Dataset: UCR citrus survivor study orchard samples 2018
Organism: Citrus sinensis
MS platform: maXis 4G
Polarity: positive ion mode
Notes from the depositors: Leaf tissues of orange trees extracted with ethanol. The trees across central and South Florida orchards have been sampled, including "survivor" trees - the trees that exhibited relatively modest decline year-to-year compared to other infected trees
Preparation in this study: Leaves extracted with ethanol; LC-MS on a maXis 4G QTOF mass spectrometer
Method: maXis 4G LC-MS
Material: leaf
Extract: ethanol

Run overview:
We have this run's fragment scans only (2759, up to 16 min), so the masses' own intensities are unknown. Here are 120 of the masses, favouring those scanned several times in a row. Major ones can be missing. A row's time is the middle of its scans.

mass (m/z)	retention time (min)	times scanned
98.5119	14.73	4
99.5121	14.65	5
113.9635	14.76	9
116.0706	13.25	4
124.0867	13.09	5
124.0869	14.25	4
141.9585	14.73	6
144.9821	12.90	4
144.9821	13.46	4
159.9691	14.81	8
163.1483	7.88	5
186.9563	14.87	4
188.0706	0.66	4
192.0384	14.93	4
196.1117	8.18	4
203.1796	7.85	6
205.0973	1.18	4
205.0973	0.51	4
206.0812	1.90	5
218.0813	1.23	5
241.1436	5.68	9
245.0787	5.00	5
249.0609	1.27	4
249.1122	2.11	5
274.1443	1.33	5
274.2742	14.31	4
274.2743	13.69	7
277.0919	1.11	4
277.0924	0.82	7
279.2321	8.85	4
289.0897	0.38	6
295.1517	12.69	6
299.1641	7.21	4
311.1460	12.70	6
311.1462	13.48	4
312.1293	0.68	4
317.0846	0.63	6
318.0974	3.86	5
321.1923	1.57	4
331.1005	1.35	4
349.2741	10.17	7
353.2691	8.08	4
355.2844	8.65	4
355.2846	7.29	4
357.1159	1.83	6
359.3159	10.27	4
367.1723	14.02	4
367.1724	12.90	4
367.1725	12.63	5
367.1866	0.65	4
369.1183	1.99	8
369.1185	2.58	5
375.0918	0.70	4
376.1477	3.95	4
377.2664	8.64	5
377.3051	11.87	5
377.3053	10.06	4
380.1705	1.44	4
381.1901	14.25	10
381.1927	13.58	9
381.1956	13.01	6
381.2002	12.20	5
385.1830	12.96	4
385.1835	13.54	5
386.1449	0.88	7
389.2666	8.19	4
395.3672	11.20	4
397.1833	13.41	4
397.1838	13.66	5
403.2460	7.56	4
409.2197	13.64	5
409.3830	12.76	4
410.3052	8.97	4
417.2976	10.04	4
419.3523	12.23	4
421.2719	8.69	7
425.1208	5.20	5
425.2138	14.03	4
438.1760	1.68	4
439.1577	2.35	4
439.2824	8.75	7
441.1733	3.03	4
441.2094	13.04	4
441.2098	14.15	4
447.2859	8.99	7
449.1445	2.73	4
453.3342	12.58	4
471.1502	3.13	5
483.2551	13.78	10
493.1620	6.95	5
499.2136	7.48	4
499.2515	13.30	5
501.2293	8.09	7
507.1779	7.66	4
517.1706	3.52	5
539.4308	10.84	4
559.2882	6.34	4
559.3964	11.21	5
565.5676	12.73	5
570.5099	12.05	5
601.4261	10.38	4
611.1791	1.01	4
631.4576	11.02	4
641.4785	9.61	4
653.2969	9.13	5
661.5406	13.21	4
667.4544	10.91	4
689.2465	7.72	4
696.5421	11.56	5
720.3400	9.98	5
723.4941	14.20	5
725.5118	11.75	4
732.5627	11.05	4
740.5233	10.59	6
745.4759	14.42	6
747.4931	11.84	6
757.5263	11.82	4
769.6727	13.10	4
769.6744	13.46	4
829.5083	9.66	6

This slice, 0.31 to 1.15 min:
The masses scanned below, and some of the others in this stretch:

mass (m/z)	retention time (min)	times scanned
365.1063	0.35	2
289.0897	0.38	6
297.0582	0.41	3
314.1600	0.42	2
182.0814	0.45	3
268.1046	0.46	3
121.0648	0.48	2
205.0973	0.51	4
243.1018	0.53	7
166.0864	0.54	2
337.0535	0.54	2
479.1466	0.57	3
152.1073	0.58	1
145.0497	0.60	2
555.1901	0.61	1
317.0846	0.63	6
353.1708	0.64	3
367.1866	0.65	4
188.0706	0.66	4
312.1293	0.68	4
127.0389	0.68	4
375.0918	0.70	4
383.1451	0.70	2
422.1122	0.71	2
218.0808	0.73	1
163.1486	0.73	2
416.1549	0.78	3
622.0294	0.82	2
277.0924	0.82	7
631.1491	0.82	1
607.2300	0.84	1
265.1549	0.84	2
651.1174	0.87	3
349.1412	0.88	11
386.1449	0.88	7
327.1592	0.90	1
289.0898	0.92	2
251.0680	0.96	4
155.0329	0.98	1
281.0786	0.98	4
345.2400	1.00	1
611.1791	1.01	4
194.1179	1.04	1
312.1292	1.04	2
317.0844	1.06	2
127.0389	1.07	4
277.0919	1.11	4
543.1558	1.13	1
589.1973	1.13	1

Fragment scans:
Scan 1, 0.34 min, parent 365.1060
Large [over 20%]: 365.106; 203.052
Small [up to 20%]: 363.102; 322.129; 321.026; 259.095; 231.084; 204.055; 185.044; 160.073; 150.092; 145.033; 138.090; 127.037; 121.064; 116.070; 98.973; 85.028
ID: Ion formula C12H22NaO11+; adduct and structure open. Estimated probability 0.94.
Peak assignments: 85.028 C4H5O2+; 121.064 C8H9O+; 127.037 C4H8NaO3+; 185.044 C8H9O5+; 203.052 C6H12NaO6+ (C6H10O5 lost); 231.084 C8H16NaO6+ (C4H6O5 lost)

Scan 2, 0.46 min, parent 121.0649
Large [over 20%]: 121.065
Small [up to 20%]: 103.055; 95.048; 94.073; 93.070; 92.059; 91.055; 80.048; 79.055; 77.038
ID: Ion formula C8H9O+; adduct and structure open. Estimated probability 1.00.
Peak assignments: 77.038 C6H5+ (C2H4O lost); 79.055 C6H7+ (C2H2O lost); 91.055 C7H7+ (CH2O lost); 93.070 C7H9+ (CO lost); 95.048 C6H7O+ (C2H2 lost); 103.055 C8H7+ (H2O lost); 121.065 C8H9O+ precursor

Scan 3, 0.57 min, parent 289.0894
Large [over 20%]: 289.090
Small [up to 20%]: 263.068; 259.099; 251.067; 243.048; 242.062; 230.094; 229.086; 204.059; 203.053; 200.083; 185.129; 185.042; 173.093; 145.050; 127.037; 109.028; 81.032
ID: Ion C10H18NaO8+, likely [M+Na]+ of C10H18O8; structure open. Estimated probability 0.97.
Peak assignments: 81.032 C3H6NaO+; 109.028 C6H5O2+; 127.037 C4H8NaO3+ (C6H10O5 lost); 145.050 C6H9O4+ (C4H9NaO4 lost); 185.042 C6H10NaO5+ (C4H8O3 lost); 203.053 C6H12NaO6+ (C4H6O2 lost); 243.048 C8H12NaO7+ (C2H6O lost); 289.090 C10H18NaO8+ precursor
Candidates for C10H18O8 [M+Na]+, with the chance of each: CC(C)(OC1OC(CO)C(O)C(O)C1O)C(=O)O: 0.50; something else: 0.50

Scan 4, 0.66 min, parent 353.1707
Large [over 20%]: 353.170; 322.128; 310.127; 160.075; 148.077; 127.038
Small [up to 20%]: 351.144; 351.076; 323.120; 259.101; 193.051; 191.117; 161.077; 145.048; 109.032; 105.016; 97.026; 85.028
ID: Tentative composition C17H25N2O6+. Estimated probability 0.82.
Peak assignments: 85.028 C4H5O2+; 127.038 C6H7O3+; 160.075 C10H10NO+ (C7H15NO5 lost); 191.117 C11H15N2O+ (C6H10O5 lost); 310.127 C15H20NO6+ (C2H5N lost); 322.128 C16H20NO6+ (CH5N lost); 353.170 C17H25N2O6+ precursor
Candidates for C17H24N2O6 [M+H]+, with the chance of each: CNCCc1c[nH]c2ccc(OC3OC(CO)C(O)C(O)C3O)cc12: 0.14; something else: 0.86

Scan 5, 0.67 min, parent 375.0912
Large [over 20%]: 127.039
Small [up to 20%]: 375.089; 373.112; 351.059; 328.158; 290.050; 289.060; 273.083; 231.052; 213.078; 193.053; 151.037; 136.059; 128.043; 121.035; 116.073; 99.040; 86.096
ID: Tentative composition C15H19O11+. A better scan would help confirm this. Estimated probability 0.80.
Peak assignments: 127.039 C6H7O3+; 375.089 C15H19O11+ precursor

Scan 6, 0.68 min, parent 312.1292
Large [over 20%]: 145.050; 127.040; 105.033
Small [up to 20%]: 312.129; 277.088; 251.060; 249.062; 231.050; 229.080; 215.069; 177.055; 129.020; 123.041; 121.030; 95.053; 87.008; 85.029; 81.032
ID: Low-mass fragments fit 87.008 C3H3O3+, 85.029 C4H5O2+.

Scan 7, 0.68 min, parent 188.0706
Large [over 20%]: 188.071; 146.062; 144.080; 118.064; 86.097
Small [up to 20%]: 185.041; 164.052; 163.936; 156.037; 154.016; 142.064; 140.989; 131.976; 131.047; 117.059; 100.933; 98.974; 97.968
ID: Ion formula C11H10NO2+; adduct and structure open.

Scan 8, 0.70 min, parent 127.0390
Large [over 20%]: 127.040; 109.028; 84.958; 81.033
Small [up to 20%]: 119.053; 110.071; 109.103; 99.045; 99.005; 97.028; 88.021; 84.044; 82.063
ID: Ion formula C6H7O3+; adduct and structure open. A better scan would help confirm this. Estimated probability 0.98.
Peak assignments: 81.033 C5H5O+ (CH2O2 lost); 97.028 C5H5O2+ (CH2O lost); 99.045 C5H7O2+ (CO lost); 109.028 C6H5O2+ (H2O lost); 127.040 C6H7O3+ precursor

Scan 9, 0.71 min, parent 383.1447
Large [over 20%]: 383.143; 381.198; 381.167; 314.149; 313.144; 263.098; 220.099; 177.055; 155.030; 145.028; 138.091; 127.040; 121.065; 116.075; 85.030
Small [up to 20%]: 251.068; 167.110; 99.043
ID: Ion formula C17H23N2O8+; adduct and structure open. A better scan would help confirm this.

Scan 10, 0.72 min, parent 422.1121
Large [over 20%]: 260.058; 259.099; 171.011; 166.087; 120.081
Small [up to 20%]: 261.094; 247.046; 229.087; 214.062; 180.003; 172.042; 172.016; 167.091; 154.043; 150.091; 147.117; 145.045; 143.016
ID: Tentative composition C16H24NO10S+. Estimated probability 0.57.
Peak assignments: 120.081 C8H10N+; 143.016 C6H7O2S+; 147.117 C11H15+; 150.091 C9H12NO+; 166.087 C9H12NO2+; 171.011 C7H7O3S+; 172.042 C7H10NO2S+; 259.099 C12H19O4S+ (C4H5NO6 lost); 260.058 C10H14NO5S+ (C6H10O5 lost); 261.094 C15H17O2S+

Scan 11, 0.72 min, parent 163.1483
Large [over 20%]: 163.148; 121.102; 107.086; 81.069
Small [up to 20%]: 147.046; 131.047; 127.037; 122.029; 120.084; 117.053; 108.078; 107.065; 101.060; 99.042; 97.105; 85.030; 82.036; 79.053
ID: Tentative composition C12H19+. Estimated probability 0.83.
Peak assignments: 79.053 C6H7+ (C6H12 lost); 81.069 C6H9+ (C6H10 lost); 107.086 C8H11+ (C4H8 lost); 163.148 C12H19+ precursor

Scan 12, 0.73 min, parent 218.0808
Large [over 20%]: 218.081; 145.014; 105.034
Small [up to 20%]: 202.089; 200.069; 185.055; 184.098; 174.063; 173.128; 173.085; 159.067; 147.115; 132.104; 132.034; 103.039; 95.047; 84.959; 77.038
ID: Ion formula C12H12NO3+; adduct and structure open. A better scan would help confirm this.

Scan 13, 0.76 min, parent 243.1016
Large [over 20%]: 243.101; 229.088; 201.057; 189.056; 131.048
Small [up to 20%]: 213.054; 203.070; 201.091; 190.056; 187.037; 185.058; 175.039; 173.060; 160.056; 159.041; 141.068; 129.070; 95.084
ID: Ion formula C15H15O3+; adduct and structure open. A better scan would help confirm this.

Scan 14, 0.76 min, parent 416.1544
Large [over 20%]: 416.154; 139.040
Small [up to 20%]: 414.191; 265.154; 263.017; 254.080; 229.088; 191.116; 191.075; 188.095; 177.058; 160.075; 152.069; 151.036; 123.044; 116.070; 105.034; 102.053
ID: Tentative composition C18H26NO10+. A better scan would help confirm this.

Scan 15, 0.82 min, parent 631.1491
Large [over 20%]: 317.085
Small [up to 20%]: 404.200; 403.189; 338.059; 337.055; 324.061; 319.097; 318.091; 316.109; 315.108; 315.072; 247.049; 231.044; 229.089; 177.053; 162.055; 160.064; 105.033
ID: Tentative composition C24H32NaO18+.

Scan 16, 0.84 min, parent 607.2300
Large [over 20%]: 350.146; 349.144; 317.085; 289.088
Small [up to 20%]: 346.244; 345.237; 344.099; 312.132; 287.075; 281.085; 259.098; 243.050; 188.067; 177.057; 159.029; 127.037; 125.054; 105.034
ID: Tentative composition C35H36NaO8+. A better scan would help confirm this.

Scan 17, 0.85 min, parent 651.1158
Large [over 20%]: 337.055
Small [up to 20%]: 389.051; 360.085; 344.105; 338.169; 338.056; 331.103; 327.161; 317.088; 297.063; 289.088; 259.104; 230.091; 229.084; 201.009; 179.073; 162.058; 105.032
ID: Tentative composition C26H28NaO18+. A better scan would help confirm this. Estimated probability 0.88.
Peak assignments: 105.032 C5H6NaO+; 331.103 C14H19O9+; 337.055 C15H13O9+

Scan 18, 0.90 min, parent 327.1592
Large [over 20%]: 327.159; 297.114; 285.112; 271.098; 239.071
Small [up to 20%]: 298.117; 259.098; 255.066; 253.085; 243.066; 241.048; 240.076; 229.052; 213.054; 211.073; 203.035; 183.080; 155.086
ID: Ion formula C20H23O4+; adduct and structure open. A better scan would help confirm this.

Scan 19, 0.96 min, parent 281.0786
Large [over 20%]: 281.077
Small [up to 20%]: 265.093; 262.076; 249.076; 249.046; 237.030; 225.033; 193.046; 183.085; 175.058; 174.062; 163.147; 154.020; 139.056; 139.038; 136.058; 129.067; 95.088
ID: Tentative composition C15H14NaO4+. A better scan would help confirm this.

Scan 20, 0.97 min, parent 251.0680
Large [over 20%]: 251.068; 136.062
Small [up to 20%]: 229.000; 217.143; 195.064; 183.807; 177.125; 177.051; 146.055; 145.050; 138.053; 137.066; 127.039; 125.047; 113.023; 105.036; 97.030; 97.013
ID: Low-mass fragments fit 145.050 C6H9O4+, 127.039 C6H7O3+.

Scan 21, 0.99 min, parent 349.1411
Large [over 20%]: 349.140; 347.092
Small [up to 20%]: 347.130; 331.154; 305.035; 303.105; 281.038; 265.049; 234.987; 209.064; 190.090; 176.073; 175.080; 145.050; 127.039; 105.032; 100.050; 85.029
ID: Low-mass fragments fit 145.050 C7H5N4+, 127.039 C6H7O3+.

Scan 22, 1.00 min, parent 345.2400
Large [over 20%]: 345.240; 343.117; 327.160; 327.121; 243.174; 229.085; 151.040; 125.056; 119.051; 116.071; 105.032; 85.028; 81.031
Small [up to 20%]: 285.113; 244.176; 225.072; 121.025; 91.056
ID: Tentative composition C20H34NaO3+.

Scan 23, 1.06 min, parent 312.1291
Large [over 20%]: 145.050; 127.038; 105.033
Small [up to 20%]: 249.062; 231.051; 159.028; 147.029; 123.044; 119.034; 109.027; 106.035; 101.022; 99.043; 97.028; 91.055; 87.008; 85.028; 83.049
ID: Low-mass fragments fit 145.050 C6H9O4+, 105.033 C7H5O+, 87.008 C3H3O3+, 85.028 C4H5O2+. Candidate ion formulas, none certain: C11H22NO9+, score 0.45.

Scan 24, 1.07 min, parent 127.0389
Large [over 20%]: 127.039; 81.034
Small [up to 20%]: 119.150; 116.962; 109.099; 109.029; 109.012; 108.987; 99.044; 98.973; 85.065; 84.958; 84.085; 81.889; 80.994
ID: Ion formula C6H7O3+; adduct and structure open. A better scan would help confirm this. Estimated probability 0.98.
Peak assignments: 81.034 C5H5O+ (CH2O2 lost); 99.044 C5H7O2+ (CO lost); 109.029 C6H5O2+ (H2O lost); 127.039 C6H7O3+ precursor

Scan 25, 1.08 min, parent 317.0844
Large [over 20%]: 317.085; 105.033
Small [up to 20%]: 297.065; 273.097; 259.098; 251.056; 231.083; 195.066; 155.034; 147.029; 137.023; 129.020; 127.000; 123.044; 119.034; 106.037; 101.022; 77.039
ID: Candidate ion formulas, none certain: C11H18NaO9+, score 0.70. Top candidate: [M+Na]+ of C11H18O9. Under C11H18NaO9+: peaks explained: 123.044 C7H7O2+, 105.033 C7H5O+.

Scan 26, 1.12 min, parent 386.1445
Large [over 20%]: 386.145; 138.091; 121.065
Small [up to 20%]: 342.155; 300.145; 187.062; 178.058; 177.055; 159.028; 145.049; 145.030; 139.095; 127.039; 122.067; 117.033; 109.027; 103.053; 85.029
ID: Ion C17H24NO9+, likely [M+H]+ of C17H23NO9; structure open. Estimated probability 0.92.
Peak assignments: 121.065 C8H9O+; 127.039 C6H7O3+; 138.091 C8H12NO+; 177.055 C10H9O3+; 300.145 C14H22NO6+ (C3H2O3 lost); 342.155 C16H24NO7+ (CO2 lost); 386.145 C17H24NO9+ precursor
Candidates for C17H23NO9 [M+H]+, with the chance of each: NCCc1ccc(OC2OC(COC(=O)CC(=O)O)C(O)C(O)C2O)cc1 (in silico): 0.21; something else: 0.79

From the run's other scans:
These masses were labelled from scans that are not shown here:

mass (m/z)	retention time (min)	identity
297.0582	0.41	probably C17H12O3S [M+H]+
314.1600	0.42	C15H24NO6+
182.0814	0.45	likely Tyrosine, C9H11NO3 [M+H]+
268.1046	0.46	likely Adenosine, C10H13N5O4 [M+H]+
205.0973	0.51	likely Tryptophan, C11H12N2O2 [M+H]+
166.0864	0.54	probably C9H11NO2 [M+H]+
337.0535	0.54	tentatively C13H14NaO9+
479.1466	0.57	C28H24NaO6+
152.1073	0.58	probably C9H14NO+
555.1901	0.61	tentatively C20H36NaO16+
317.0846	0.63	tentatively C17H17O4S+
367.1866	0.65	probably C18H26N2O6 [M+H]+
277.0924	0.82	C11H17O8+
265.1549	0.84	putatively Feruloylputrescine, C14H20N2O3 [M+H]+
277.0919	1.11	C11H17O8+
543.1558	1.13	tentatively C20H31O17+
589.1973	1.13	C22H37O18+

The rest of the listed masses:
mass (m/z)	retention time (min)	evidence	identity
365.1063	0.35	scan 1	C12H22NaO11+
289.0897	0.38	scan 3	probably C10H18O8 [M+Na]+
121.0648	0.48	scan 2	C8H9O+
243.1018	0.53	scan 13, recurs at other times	probably C15H15O3+ (perhaps background, or a peak's tail)
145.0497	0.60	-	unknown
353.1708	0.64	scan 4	tentatively C17H25N2O6+
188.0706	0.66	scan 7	probably C11H10NO2+
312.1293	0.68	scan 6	unknown
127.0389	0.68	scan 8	probably C6H7O3+
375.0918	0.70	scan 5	tentatively C15H19O11+
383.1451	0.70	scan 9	probably C17H23N2O8+
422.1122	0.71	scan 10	tentatively C16H24NO10S+
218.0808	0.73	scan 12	probably C12H12NO3+
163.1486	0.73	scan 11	tentatively C12H19+
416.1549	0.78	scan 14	tentatively C18H26NO10+
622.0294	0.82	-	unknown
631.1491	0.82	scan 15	tentatively C24H32NaO18+
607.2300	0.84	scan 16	tentatively C35H36NaO8+
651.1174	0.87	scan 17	tentatively C26H28NaO18+
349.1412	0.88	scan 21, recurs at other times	unknown (perhaps background, or a peak's tail)
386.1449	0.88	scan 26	probably C17H23NO9 [M+H]+
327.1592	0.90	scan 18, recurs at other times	probably C20H23O4+ (perhaps background, or a peak's tail)
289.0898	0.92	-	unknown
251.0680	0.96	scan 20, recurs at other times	unknown (perhaps background, or a peak's tail)
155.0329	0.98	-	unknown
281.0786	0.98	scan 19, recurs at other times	tentatively C15H14NaO4+ (perhaps background, or a peak's tail)
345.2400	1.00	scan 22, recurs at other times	tentatively C20H34NaO3+ (perhaps background, or a peak's tail)
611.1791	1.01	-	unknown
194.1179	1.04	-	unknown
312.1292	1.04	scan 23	unknown
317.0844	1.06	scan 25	unknown
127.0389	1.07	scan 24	probably C6H7O3+